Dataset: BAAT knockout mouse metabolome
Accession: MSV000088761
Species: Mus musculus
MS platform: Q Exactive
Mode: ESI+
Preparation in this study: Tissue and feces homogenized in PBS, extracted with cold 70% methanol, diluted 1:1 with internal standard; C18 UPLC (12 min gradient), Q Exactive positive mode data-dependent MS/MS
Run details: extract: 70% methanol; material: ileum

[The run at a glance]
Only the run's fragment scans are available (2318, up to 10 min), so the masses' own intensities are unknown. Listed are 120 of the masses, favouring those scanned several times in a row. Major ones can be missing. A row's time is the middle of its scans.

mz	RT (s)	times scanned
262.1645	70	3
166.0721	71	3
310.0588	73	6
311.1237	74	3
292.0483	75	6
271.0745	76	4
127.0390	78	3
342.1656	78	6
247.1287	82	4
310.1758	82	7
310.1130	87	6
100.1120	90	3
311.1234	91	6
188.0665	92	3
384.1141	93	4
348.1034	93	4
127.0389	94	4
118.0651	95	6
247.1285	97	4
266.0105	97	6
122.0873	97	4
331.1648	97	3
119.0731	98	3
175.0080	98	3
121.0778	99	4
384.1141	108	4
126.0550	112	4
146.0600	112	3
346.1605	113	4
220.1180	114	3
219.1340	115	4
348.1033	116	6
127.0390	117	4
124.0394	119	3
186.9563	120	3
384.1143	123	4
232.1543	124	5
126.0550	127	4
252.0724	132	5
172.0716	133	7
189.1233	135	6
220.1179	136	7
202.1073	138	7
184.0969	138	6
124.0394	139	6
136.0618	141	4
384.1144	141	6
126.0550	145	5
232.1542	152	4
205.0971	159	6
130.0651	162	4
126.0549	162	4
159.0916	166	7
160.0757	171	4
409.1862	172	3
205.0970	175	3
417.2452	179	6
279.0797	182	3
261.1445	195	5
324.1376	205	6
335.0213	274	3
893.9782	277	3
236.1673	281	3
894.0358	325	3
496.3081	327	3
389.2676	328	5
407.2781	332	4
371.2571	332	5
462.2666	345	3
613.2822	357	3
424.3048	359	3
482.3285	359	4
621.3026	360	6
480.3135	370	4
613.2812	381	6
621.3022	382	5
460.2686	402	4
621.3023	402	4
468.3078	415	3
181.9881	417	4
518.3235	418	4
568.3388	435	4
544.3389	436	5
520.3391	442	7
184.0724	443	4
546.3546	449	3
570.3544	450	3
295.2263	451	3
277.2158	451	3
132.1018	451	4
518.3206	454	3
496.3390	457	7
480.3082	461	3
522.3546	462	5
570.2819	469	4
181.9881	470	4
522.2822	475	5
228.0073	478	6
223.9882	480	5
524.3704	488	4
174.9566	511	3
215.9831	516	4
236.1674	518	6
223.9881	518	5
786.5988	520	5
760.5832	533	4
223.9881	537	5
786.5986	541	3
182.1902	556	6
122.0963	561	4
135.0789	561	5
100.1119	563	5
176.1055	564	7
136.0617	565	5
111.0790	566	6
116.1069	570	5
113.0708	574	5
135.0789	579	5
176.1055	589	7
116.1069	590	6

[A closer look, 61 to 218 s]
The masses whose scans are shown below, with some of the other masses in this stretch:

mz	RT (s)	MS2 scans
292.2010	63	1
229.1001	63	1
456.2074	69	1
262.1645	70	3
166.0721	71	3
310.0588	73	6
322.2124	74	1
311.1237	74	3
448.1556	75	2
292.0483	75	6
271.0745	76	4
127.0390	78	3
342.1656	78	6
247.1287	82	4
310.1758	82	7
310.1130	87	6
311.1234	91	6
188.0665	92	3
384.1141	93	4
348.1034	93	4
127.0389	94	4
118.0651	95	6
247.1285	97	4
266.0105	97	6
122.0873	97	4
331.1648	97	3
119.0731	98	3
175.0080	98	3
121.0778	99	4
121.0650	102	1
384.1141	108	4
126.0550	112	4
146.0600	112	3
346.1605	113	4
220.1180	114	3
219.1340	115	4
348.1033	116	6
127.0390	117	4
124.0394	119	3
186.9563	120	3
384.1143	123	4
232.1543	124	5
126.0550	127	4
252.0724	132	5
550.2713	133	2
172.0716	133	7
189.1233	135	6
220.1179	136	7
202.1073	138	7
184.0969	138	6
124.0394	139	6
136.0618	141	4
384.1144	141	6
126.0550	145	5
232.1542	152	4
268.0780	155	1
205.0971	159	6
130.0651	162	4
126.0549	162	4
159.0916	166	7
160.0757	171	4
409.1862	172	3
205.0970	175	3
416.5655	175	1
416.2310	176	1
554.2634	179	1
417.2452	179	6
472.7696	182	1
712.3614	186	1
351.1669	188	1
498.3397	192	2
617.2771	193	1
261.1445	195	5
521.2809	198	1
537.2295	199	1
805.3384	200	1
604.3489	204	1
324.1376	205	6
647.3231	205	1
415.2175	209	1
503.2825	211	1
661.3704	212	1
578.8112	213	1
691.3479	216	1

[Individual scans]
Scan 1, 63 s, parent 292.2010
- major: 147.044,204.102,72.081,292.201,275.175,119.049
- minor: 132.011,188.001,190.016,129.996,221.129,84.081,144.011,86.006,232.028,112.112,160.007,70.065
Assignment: Ion C16H26N3O2+, likely [M+H]+ of C16H25N3O2; structure open. (p = 0.95).
Peak assignments: 292.201 precursor; 275.175 C16H23N2O2+; 221.129 C12H17N2O2+; 204.102 C12H14NO2+; 147.044 C9H7O2+; 119.049 C8H7O+; 112.112 C7H14N+; 84.081 C5H10N+; 72.081 C4H10N+; 70.065 C4H8N+
Chance of each structure for C16H25N3O2 [M+H]+: 19% NCCCCNCCCNC(=O)C=Cc1ccc(O)cc1 (in silico); 13% p-Coumaroyl spermidine, NCCCNCCCCNC(=O)C=Cc1ccc(O)cc1; 68% something else

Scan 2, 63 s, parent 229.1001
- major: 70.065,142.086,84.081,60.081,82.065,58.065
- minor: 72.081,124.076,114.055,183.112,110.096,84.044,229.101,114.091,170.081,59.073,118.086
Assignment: Tentative formulas, best first: C10H17N2O2S+, score 0.77. If C10H17N2O2S+: assigned product ions: 183.112 C9H15N2O2+, 142.086 C7H12NO2+, 124.076 C7H10NO+, 118.086 C5H12NO2+, 114.091 C6H12NO+, 114.055 C5H8NO2+, 110.096 C7H12N+, 84.081 C5H10N+, 84.044 C4H6NO+, 82.065 C5H8N+, 72.081 C4H10N+, 70.065 C4H8N+, 60.081 C3H10N+, 58.065 C3H8N+.

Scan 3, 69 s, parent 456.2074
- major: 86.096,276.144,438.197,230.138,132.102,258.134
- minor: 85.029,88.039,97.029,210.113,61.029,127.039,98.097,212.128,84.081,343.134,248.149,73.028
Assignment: Ion formula C18H34NO12+; adduct and structure open. (p = 1.00).
Peak assignments: 438.197 C18H32NO11+; 276.144 C12H22NO6+; 258.134 C12H20NO5+; 248.149 C11H22NO5+; 230.138 C11H20NO4+; 212.128 C11H18NO3+; 210.113 C11H16NO3+; 132.102 C6H14NO2+; 127.039 C6H7O3+; 98.097 C6H12N+; 97.029 C5H5O2+; 88.039 C3H6NO2+; 86.096 C5H12N+; 85.029 C4H5O2+; 84.081 C5H10N+; 73.028 C3H5O2+; 61.029 C2H5O2+

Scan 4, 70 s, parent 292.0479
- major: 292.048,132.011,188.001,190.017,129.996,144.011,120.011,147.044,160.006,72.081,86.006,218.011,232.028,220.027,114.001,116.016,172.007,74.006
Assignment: Ion formula probably C10H14NO7S+. (p = 0.89). Likely class: Carboxylic acids and derivatives.
Peak assignments: 292.048 precursor; 232.028 C8H10NO5S+; 220.027 C7H10NO5S+; 218.011 C7H8NO5S+; 190.017 C6H8NO4S+; 188.001 C6H6NO4S+; 172.007 C6H6NO3S+; 160.006 C5H6NO3S+; 147.044 C9H7O2+; 144.011 C5H6NO2S+; 132.011 C4H6NO2S+; 129.996 C4H4NO2S+; 120.011 C3H6NO2S+; 116.016 C4H6NOS+; 114.001 C4H4NOS+; 86.006 C3H4NS+; 74.006 C2H4NS+; 72.081 C4H10N+

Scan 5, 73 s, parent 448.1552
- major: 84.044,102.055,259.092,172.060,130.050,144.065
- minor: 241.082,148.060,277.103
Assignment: Ion C17H26N3O11+, likely [M+H]+ of C17H25N3O11; structure open. (p = 0.99). Likely class: Polypeptides.
Peak assignments: 277.103 C10H17N2O7+; 259.092 C10H15N2O6+; 241.082 C10H13N2O5+; 172.060 C7H10NO4+; 148.060 C5H10NO4+; 144.065 C6H10NO3+; 130.050 C5H8NO3+; 102.055 C4H8NO2+; 84.044 C4H6NO+
Chance of each structure for C17H25N3O11 [M+H]+: 20% CC(=O)NC(CCC(=O)O)C(=O)NC(CCC(=O)O)C(=O)NC(CCC(=O)O)C(=O)O (in silico); 80% something else

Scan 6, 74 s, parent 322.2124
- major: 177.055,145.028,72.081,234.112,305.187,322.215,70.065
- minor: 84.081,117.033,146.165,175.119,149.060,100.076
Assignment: Ion C17H28N3O3+, likely [M+H]+ of C17H27N3O3; structure open. (p = 0.98).
Peak assignments: 322.215 precursor; 305.187 C17H25N2O3+; 234.112 C13H16NO3+; 177.055 C10H9O3+; 149.060 C9H9O2+; 146.165 C7H20N3+; 145.028 C9H5O2+; 117.033 C8H5O+; 100.076 C5H10NO+; 84.081 C5H10N+; 72.081 C4H10N+; 70.065 C4H8N+
Chance of each structure for C17H27N3O3 [M+H]+: 18% COc1cc(C=CC(=O)NCCCNCCCCN)ccc1O (in silico); 16% COc1cc(C=CC(=O)NCCCCNCCCN)ccc1O; 66% something else

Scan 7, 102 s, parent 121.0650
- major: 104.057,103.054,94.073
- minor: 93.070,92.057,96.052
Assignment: Ion formula C8H9O+; adduct and structure open. Possibly formed in the source.

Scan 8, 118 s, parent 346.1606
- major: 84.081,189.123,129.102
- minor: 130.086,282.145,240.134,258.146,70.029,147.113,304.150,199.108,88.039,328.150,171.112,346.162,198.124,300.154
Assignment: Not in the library, but it fragments like N5-Acetyl-N2-gamma-L-glutamyl-L-ornithine (CC(=O)NCCCC(NC(=O)CCC(N)C(=O)O)C(=O)O) offset by +42.0106 = +C2H2O. That gives C14H23N3O7 ([M+H]+). Most simply an acetyl group added, position undetermined. Treat the relationship as a lead only.
Peak assignments: 346.162 precursor; 328.150 C14H22N3O6+; 304.150 C12H22N3O6+; 300.154 C13H22N3O5+; 282.145 C13H20N3O4+; 240.134 C11H18N3O3+; 199.108 C9H15N2O3+; 189.123 C8H17N2O3+; 171.112 C8H15N2O2+; 147.113 C6H15N2O2+; 130.086 C6H12NO2+; 129.102 C6H13N2O+; 88.039 C3H6NO2+; 84.081 C5H10N+; 70.029 C3H4NO+

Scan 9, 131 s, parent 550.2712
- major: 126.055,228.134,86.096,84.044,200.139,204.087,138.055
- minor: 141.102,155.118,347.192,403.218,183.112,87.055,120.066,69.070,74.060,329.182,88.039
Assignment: Ion C22H40N5O11+, likely [M+H]+ of C22H39N5O11; structure open. (p = 0.99).
Peak assignments: 347.192 C14H27N4O6+; 329.182 C14H25N4O5+; 228.134 C10H18N3O3+; 204.087 C8H14NO5+; 200.139 C9H18N3O2+; 183.112 C9H15N2O2+; 155.118 C8H15N2O+; 141.102 C7H13N2O+; 138.055 C7H8NO2+; 126.055 C6H8NO2+; 120.066 C4H10NO3+; 88.039 C3H6NO2+; 87.055 C3H7N2O+; 86.096 C5H12N+; 84.044 C4H6NO+; 74.060 C3H8NO+; 69.070 C5H9+
Chance of each structure for C22H39N5O11 [M+H]+: 8% CCC(C)C(NC(=O)C(N)CC(=O)NC1OC(CO)C(O)C(O)C1NC(C)=O)C(=O)NC(C(=O)O)C(C)O (in silico); 3% CCC(C)C(NC(=O)C(N)CC(N)=O)C(=O)NC(C(=O)O)C(C)OC1OC(CO)C(O)C(O)C1NC(C)=O (in silico); 89% something else

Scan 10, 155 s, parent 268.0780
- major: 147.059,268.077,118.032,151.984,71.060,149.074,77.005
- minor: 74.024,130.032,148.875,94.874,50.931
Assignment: Ion C8H18N3O3S2+, likely [M+H]+ of C8H17N3O3S2; structure open. (p = 0.94). Likely class: Carboxylic acids and derivatives.
Peak assignments: 268.077 precursor; 151.984 C3H6NO2S2+; 149.074 C5H13N2OS+; 147.059 C5H11N2OS+; 130.032 C5H8NOS+; 118.032 C4H8NOS+; 77.005 C2H5OS+; 74.024 C2H4NO2+; 71.060 C3H7N2+
Chance of each structure for C8H17N3O3S2 [M+H]+: 21% NCCC(=O)NCCSSCC(N)C(=O)O (in silico); 79% something else

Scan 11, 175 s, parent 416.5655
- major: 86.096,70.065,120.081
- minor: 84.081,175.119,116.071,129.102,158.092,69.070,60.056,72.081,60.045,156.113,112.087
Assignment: By mass alone: 158.092 C6H12N3O2+, 156.113 C7H14N3O+, 129.102 C6H13N2O+, 120.081 C8H10N+, 116.071 C5H10NO2+, 86.096 C5H12N+, 84.081 C5H10N+, 72.081 C4H10N+, 70.065 C4H8N+, 69.070 C5H9+, 60.045 C2H6NO+.

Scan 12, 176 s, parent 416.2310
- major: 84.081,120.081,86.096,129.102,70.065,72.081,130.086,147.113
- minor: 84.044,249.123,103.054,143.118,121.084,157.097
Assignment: By mass alone: 157.097 C7H13N2O2+, 147.113 C6H15N2O2+, 143.118 C7H15N2O+, 130.086 C6H12NO2+, 129.102 C6H13N2O+, 120.081 C8H10N+, 103.054 C8H7+, 86.096 C5H12N+, 84.081 C5H10N+, 84.044 C4H6NO+, 72.081 C4H10N+, 70.065 C4H8N+.

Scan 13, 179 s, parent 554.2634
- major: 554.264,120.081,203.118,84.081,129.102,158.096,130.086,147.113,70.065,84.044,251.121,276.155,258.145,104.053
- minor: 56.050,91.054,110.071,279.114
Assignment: Ion C25H40N5O7S+, likely [M+H]+ of C25H39N5O7S; structure open. (p = 1.00). Likely class: Polypeptides.
Peak assignments: 554.264 precursor; 276.155 C11H22N3O5+; 258.145 C11H20N3O4+; 251.121 C13H19N2OS+; 203.118 C12H15N2O+; 158.096 C11H12N+; 147.113 C6H15N2O2+; 130.086 C6H12NO2+; 129.102 C6H13N2O+; 120.081 C8H10N+; 110.071 C5H8N3+; 104.053 C4H10NS+; 91.054 C7H7+; 84.081 C5H10N+; 84.044 C4H6NO+; 70.065 C4H8N+; 56.050 C3H6N+
Chance of each structure for C25H39N5O7S [M+H]+: 21% CSCCC(NC(=O)C(N)Cc1ccccc1)C(=O)NC(CCC(=O)O)C(=O)NC(CCCCN)C(=O)O (in silico); 79% something else

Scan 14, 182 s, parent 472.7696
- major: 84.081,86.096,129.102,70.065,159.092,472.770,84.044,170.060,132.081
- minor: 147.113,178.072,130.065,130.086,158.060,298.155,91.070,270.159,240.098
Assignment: By mass alone: 159.092 C10H11N2+, 147.113 C6H15N2O2+, 132.081 C9H10N+, 130.086 C6H12NO2+, 130.065 C9H8N+, 129.102 C6H13N2O+, 86.096 C5H12N+, 84.081 C5H10N+, 84.044 C4H6NO+, 70.065 C4H8N+.

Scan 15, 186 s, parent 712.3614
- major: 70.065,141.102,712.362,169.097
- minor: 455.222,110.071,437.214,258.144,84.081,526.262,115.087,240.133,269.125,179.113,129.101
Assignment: Best formula C39H46FN7O5 as [M+H]+; not identified further.
Peak assignments: 712.362 precursor; 437.214 C28H26FN4+; 269.125 C8H18FN4O5+; 258.144 C11H20N3O4+; 240.133 C11H18N3O3+; 179.113 C5H15N4O3+; 169.097 C8H13N2O2+; 141.102 C7H13N2O+; 129.101 C6H13N2O+; 115.087 C5H11N2O+; 110.071 C5H8N3+; 84.081 C5H10N+; 70.065 C4H8N+

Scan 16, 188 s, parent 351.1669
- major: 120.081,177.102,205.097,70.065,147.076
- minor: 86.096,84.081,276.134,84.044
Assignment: Ion C16H23N4O5+, likely [M+H]+ of C16H22N4O5; structure open. (p = 0.95).
Peak assignments: 276.134 C14H18N3O3+; 205.097 C11H13N2O2+; 177.102 C10H13N2O+; 147.076 C5H11N2O3+; 120.081 C8H10N+; 86.096 C5H12N+; 84.081 C5H10N+; 84.044 C4H6NO+; 70.065 C4H8N+
Chance of each structure for C16H22N4O5 [M+H]+: 47% Gly-Phe-Gln, NCC(=O)NC(Cc1ccccc1)C(=O)NC(CCC(N)=O)C(=O)O; 53% something else

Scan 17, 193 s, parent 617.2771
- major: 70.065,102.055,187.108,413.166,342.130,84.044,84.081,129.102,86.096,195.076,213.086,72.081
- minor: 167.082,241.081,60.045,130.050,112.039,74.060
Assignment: Ion C25H41N6O12+, likely [M+H]+ of C25H40N6O12; structure open. (p = 0.96). Likely class: Polypeptides.
Peak assignments: 342.130 C14H20N3O7+; 241.081 C10H13N2O5+; 213.086 C9H13N2O4+; 195.076 C9H11N2O3+; 187.108 C8H15N2O3+; 167.082 C8H11N2O2+; 130.050 C5H8NO3+; 129.102 C6H13N2O+; 112.039 C5H6NO2+; 102.055 C4H8NO2+; 86.096 C5H12N+; 84.081 C5H10N+; 84.044 C4H6NO+; 74.060 C3H8NO+; 72.081 C4H10N+; 70.065 C4H8N+; 60.045 C2H6NO+
Chance of each structure for C25H40N6O12 [M+H]+: 12% CC(=O)NC(CO)C(=O)NC(CCC(=O)O)C(=O)NC(C(=O)NC(C)C(=O)N1CCCC1C(=O)NC(C)C(=O)O)C(C)O (in silico); 88% something else

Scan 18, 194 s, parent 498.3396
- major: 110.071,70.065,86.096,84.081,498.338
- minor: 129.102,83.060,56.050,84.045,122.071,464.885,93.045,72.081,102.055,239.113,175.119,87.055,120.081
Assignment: Ion C23H44N7O5+, likely [M+H]+ of C23H43N7O5; structure open. (p = 0.89). Likely class: Polypeptides.
Peak assignments: 498.338 precursor; 239.113 C10H15N4O3+; 175.119 C6H15N4O2+; 129.102 C6H13N2O+; 122.071 C6H8N3+; 120.081 C8H10N+; 110.071 C5H8N3+; 102.055 C4H8NO2+; 93.045 C5H5N2+; 87.055 C3H7N2O+; 86.096 C5H12N+; 84.081 C5H10N+; 84.045 C4H6NO+; 83.060 C4H7N2+; 72.081 C4H10N+; 70.065 C4H8N+; 56.050 C3H6N+
Chance of each structure for C23H43N7O5 [M+H]+: 5% CCC(C)C(NC(=O)C(N)CC(C)C)C(=O)N1CCCC1C(=O)NC(CCCNC(=N)N)C(=O)O (in silico); 5% CCC(C)C(N)C(=O)NC(C(=O)N1CCCC1C(=O)NC(CCCNC(=N)N)C(=O)O)C(C)CC (in silico); 90% something else

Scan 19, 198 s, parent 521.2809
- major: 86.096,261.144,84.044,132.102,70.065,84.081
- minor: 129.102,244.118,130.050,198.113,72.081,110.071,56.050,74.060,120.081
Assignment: Ion formula C22H41N4O10+; adduct and structure open. (p = 0.99). Likely class: Carboxylic acids and derivatives.
Peak assignments: 261.144 C11H21N2O5+; 244.118 C11H18NO5+; 198.113 C10H16NO3+; 132.102 C6H14NO2+; 130.050 C5H8NO3+; 129.102 C6H13N2O+; 120.081 C8H10N+; 110.071 C5H8N3+; 86.096 C5H12N+; 84.081 C5H10N+; 84.044 C4H6NO+; 74.060 C3H8NO+; 72.081 C4H10N+; 70.065 C4H8N+; 56.050 C3H6N+

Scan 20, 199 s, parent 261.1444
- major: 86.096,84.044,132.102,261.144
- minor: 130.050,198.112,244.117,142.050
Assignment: Neutral formula C11H20N2O5 ([M+H]+); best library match gamma-Glutamylleucine, SMILES C(C(C)C)C(NC(=O)CCC(N)C(=O)O)C(=O)O. No standard was run, so an isomer is possible. Compound class: Organic acids and derivatives > Carboxylic acids and derivatives.
Peak assignments: 261.144 precursor; 244.117 C11H18NO5+; 198.112 C10H16NO3+; 142.050 C6H8NO3+; 132.102 C6H14NO2+; 130.050 C5H8NO3+; 86.096 C5H12N+; 84.044 C4H6NO+

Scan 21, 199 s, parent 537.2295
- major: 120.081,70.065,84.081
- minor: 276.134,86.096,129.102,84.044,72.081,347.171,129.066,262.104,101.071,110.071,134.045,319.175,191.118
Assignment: Ion C23H33N6O9+, likely [M+H]+ of C23H32N6O9; structure open. (p = 0.97).
Peak assignments: 347.171 C17H23N4O4+; 276.134 C14H18N3O3+; 262.104 C9H16N3O6+; 191.118 C11H15N2O+; 134.045 C4H8NO4+; 129.102 C6H13N2O+; 129.066 C5H9N2O2+; 120.081 C8H10N+; 110.071 C5H8N3+; 101.071 C4H9N2O+; 86.096 C5H12N+; 84.081 C5H10N+; 84.044 C4H6NO+; 72.081 C4H10N+; 70.065 C4H8N+

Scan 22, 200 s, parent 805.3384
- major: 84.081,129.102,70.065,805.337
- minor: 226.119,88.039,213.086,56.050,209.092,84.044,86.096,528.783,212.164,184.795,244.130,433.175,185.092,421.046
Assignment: Ion C32H53N8O14S+, likely [M+H]+ of C32H52N8O14S; structure open. (p = 0.72).
Peak assignments: 805.337 precursor; 226.119 C10H16N3O3+; 213.086 C9H13N2O4+; 212.164 C12H22NO2+; 129.102 C6H13N2O+; 88.039 C3H6NO2+; 86.096 C5H12N+; 84.081 C5H10N+; 84.044 C4H6NO+; 70.065 C4H8N+; 56.050 C3H6N+
Chance of each structure for C32H52N8O14S [M+H]+: 7% CSCCC(NC(=O)C(CC(=O)O)NC(=O)C1CCCN1C(=O)C(CCC(=O)O)NC(=O)C(CCCCN)NC(=O)C(N)CC(=O)O)C(=O)NC(C)C(=O)O (in silico); 6% CSCCC(NC(=O)C(CC(=O)O)NC(=O)C1CCCN1C(=O)C(CCCCN)NC(=O)C(CC(=O)O)NC(=O)C(CO)NC(C)=O)C(=O)NC(C)C(=O)O; 87% something else

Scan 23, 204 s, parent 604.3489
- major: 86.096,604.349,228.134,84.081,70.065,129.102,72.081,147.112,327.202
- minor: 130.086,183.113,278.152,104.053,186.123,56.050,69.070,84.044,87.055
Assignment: Ion C26H50N7O7S+, likely [M+H]+ of C26H49N7O7S; structure open. (p = 0.93).
Peak assignments: 604.349 precursor; 327.202 C15H27N4O4+; 228.134 C10H18N3O3+; 186.123 C8H16N3O2+; 183.113 C9H15N2O2+; 147.112 C6H15N2O2+; 130.086 C6H12NO2+; 129.102 C6H13N2O+; 104.053 C4H10NS+; 87.055 C3H7N2O+; 86.096 C5H12N+; 84.081 C5H10N+; 84.044 C4H6NO+; 72.081 C4H10N+; 70.065 C4H8N+; 69.070 C5H9+; 56.050 C3H6N+

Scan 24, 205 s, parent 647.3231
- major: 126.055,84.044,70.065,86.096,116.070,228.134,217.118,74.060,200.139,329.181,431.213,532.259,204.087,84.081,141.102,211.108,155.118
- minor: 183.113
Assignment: Ion C27H47N6O12+, likely [M+H]+ of C27H46N6O12; structure open. (p = 0.95).
Peak assignments: 532.259 C22H38N5O10+; 228.134 C10H18N3O3+; 217.118 C9H17N2O4+; 211.108 C10H15N2O3+; 204.087 C8H14NO5+; 200.139 C9H18N3O2+; 183.113 C9H15N2O2+; 155.118 C8H15N2O+; 141.102 C7H13N2O+; 126.055 C6H8NO2+; 116.070 C5H10NO2+; 86.096 C5H12N+; 84.081 C5H10N+; 84.044 C4H6NO+; 74.060 C3H8NO+; 70.065 C4H8N+

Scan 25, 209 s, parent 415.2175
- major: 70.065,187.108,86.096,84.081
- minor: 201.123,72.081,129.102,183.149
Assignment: Ion C18H31N4O7+, likely [M+H]+ of C18H30N4O7; structure open. (p = 0.97).
Peak assignments: 201.123 C9H17N2O3+; 187.108 C8H15N2O3+; 183.149 C10H19N2O+; 129.102 C6H13N2O+; 86.096 C5H12N+; 84.081 C5H10N+; 72.081 C4H10N+; 70.065 C4H8N+

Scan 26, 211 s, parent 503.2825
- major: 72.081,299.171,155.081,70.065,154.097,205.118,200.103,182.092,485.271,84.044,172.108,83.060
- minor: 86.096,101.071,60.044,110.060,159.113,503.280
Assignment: Ion C21H39N6O8+, likely [M+H]+ of C21H38N6O8; structure open. (p = 0.94). Likely class: Carboxylic acids and derivatives.
Peak assignments: 503.280 precursor; 485.271 C21H37N6O7+; 299.171 C13H23N4O4+; 205.118 C8H17N2O4+; 200.103 C8H14N3O3+; 182.092 C8H12N3O2+; 172.108 C7H14N3O2+; 159.113 C7H15N2O2+; 155.081 C7H11N2O2+; 154.097 C7H12N3O+; 110.060 C6H8NO+; 101.071 C4H9N2O+; 86.096 C5H12N+; 84.044 C4H6NO+; 83.060 C4H7N2+; 72.081 C4H10N+; 70.065 C4H8N+; 60.044 C2H6NO+
Chance of each structure for C21H38N6O8 [M+H]+: 22% CC(NC(=O)C(N)CCC(N)=O)C(=O)NC(C(=O)NC(CO)C(=O)NC(C(=O)O)C(C)C)C(C)C (in silico); 78% something else

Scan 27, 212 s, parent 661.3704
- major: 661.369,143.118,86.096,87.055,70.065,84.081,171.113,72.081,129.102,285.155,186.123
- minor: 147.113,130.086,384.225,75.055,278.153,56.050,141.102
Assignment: Ion C28H53N8O8S+, likely [M+H]+ of C28H52N8O8S; structure open. (p = 0.91). Likely class: Carboxylic acids and derivatives.
Peak assignments: 661.369 precursor; 285.155 C12H21N4O4+; 186.123 C8H16N3O2+; 171.113 C8H15N2O2+; 147.113 C6H15N2O2+; 143.118 C7H15N2O+; 141.102 C7H13N2O+; 130.086 C6H12NO2+; 129.102 C6H13N2O+; 87.055 C3H7N2O+; 86.096 C5H12N+; 84.081 C5H10N+; 75.055 C2H7N2O+; 72.081 C4H10N+; 70.065 C4H8N+; 56.050 C3H6N+

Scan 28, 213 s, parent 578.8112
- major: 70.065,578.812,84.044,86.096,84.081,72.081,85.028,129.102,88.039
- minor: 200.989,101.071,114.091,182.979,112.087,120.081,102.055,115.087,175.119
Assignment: By mass alone: 129.102 C6H13N2O+, 120.081 C8H10N+, 115.087 C5H11N2O+, 114.091 C6H12NO+, 112.087 C5H10N3+, 102.055 C4H8NO2+, 101.071 C4H9N2O+, 88.039 C3H6NO2+, 86.096 C5H12N+, 85.028 C4H5O2+, 84.081 C5H10N+, 84.044 C4H6NO+, 72.081 C4H10N+, 70.065 C4H8N+.

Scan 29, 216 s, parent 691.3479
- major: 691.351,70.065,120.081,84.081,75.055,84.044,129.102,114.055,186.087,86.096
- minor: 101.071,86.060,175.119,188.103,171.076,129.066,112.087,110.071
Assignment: Ion C30H47N10O9+, likely [M+H]+ of C30H46N10O9; structure open. (p = 0.93). Likely class: Polypeptides.
Peak assignments: 691.351 precursor; 188.103 C7H14N3O3+; 186.087 C7H12N3O3+; 175.119 C6H15N4O2+; 171.076 C7H11N2O3+; 129.102 C6H13N2O+; 129.066 C5H9N2O2+; 120.081 C8H10N+; 114.055 C5H8NO2+; 112.087 C5H10N3+; 110.071 C5H8N3+; 101.071 C4H9N2O+; 86.096 C5H12N+; 86.060 C4H8NO+; 84.081 C5H10N+; 84.044 C4H6NO+; 75.055 C2H7N2O+; 70.065 C4H8N+
Chance of each structure for C30H46N10O9 [M+H]+: 22% CC(=O)NC(C)C(=O)NCC(=O)NC(CCC(N)=O)C(=O)NC(C)C(=O)NC(Cc1ccccc1)C(=O)NC(CCCNC(=N)N)C(=O)O (in silico); 78% something else

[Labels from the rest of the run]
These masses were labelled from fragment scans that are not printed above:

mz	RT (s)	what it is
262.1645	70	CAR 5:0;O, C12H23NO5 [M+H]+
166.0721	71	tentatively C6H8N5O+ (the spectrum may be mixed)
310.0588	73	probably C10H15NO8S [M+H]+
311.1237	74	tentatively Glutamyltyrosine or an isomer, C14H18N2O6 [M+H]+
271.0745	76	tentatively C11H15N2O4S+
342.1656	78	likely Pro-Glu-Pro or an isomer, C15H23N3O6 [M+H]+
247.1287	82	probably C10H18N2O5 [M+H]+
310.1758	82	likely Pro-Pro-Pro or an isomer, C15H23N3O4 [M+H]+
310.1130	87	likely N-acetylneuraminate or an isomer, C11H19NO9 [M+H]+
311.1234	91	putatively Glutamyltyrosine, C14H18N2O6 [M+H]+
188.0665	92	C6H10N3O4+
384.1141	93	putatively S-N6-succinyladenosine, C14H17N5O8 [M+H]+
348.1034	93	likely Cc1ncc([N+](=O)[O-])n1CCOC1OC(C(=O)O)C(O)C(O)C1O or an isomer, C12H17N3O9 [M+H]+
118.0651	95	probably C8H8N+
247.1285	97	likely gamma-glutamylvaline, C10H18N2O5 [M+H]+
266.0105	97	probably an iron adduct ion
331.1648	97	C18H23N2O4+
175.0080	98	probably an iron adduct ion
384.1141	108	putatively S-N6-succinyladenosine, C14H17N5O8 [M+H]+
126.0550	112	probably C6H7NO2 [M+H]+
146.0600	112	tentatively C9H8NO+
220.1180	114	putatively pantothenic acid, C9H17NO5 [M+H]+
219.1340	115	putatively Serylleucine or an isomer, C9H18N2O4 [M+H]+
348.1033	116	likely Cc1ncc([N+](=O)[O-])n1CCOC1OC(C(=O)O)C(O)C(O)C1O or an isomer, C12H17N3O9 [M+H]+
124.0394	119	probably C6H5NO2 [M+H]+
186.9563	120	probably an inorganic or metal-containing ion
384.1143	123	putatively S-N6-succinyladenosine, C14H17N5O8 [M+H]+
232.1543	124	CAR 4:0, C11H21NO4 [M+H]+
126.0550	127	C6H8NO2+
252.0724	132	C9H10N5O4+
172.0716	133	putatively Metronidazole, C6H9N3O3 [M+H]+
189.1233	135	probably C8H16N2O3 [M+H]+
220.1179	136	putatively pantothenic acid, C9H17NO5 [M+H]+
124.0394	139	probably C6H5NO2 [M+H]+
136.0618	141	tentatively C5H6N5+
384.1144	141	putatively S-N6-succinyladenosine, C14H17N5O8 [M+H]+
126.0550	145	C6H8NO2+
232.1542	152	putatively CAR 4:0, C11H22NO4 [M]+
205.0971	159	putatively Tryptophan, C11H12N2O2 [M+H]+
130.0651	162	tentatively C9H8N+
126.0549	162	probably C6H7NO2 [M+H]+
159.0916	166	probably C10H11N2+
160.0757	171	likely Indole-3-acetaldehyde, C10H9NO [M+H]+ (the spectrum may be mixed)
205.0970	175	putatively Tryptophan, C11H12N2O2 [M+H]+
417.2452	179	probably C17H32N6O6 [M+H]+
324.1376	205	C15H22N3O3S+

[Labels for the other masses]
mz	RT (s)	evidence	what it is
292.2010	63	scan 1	probably C16H25N3O2 [M+H]+
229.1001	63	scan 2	no label
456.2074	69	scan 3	C18H34NO12+
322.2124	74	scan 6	probably C17H27N3O3 [M+H]+
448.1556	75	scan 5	probably C17H25N3O11 [M+H]+
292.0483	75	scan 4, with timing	probably [M+H-H2O]+ of the molecule that gives 310.0588 (C10H15NO8S)
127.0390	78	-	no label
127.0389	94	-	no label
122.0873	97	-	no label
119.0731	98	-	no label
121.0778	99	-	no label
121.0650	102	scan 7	probably C8H9O+
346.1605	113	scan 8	probably C14H23N3O7 [M+H]+
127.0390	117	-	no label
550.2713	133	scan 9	probably C22H39N5O11 [M+H]+
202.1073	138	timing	probably [M+H-H2O]+ of the molecule that gives 220.1179 (putatively pantothenic acid)
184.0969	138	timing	probably [M+H-2H2O]+ of the molecule that gives 220.1179 (putatively pantothenic acid)
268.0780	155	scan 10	probably C8H17N3O3S2 [M+H]+
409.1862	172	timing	probably [2M+H]+ of the molecule that gives 205.0970 (putatively Tryptophan)
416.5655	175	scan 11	no label
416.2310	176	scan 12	no label
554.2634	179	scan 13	probably C25H39N5O7S [M+H]+
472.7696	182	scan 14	no label
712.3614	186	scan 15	probably C39H46FN7O5 [M+H]+
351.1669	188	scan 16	probably C16H22N4O5 [M+H]+
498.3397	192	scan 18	probably C23H43N7O5 [M+H]+
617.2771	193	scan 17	probably C25H40N6O12 [M+H]+
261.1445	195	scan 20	putatively gamma-Glutamylleucine or an isomer, C11H20N2O5 [M+H]+
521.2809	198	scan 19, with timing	probably [2M+H]+ of the molecule that gives 261.1445 (putatively gamma-Glutamylleucine or an isomer)
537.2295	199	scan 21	probably C23H32N6O9 [M+H]+
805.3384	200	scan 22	probably C32H52N8O14S [M+H]+
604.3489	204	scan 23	probably C26H49N7O7S [M+H]+
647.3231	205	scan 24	probably C27H46N6O12 [M+H]+
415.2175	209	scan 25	probably C18H30N4O7 [M+H]+
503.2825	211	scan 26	probably C21H38N6O8 [M+H]+
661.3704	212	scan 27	probably C28H52N8O8S [M+H]+
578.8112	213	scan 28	no label
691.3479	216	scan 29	probably C30H46N10O9 [M+H]+

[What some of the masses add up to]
- At 73 s, 2 masses probably come from one molecule, C10H15NO8S: 310.0588 [M+H]+ and 292.0483 [M+H-H2O]+.
- At 136 s, 3 masses probably come from one molecule, putatively pantothenic acid (C9H17NO5): 220.1179 [M+H]+, 202.1073 [M+H-H2O]+ and 184.0969 [M+H-2H2O]+.
- At 175 s, 2 masses probably come from one molecule, putatively Tryptophan (C11H12N2O2): 205.0970 [M+H]+ and 409.1862 [2M+H]+.
- At 195 s, 2 masses probably come from one molecule, putatively gamma-Glutamylleucine or an isomer (C11H20N2O5): 261.1445 [M+H]+ and 521.2809 [2M+H]+.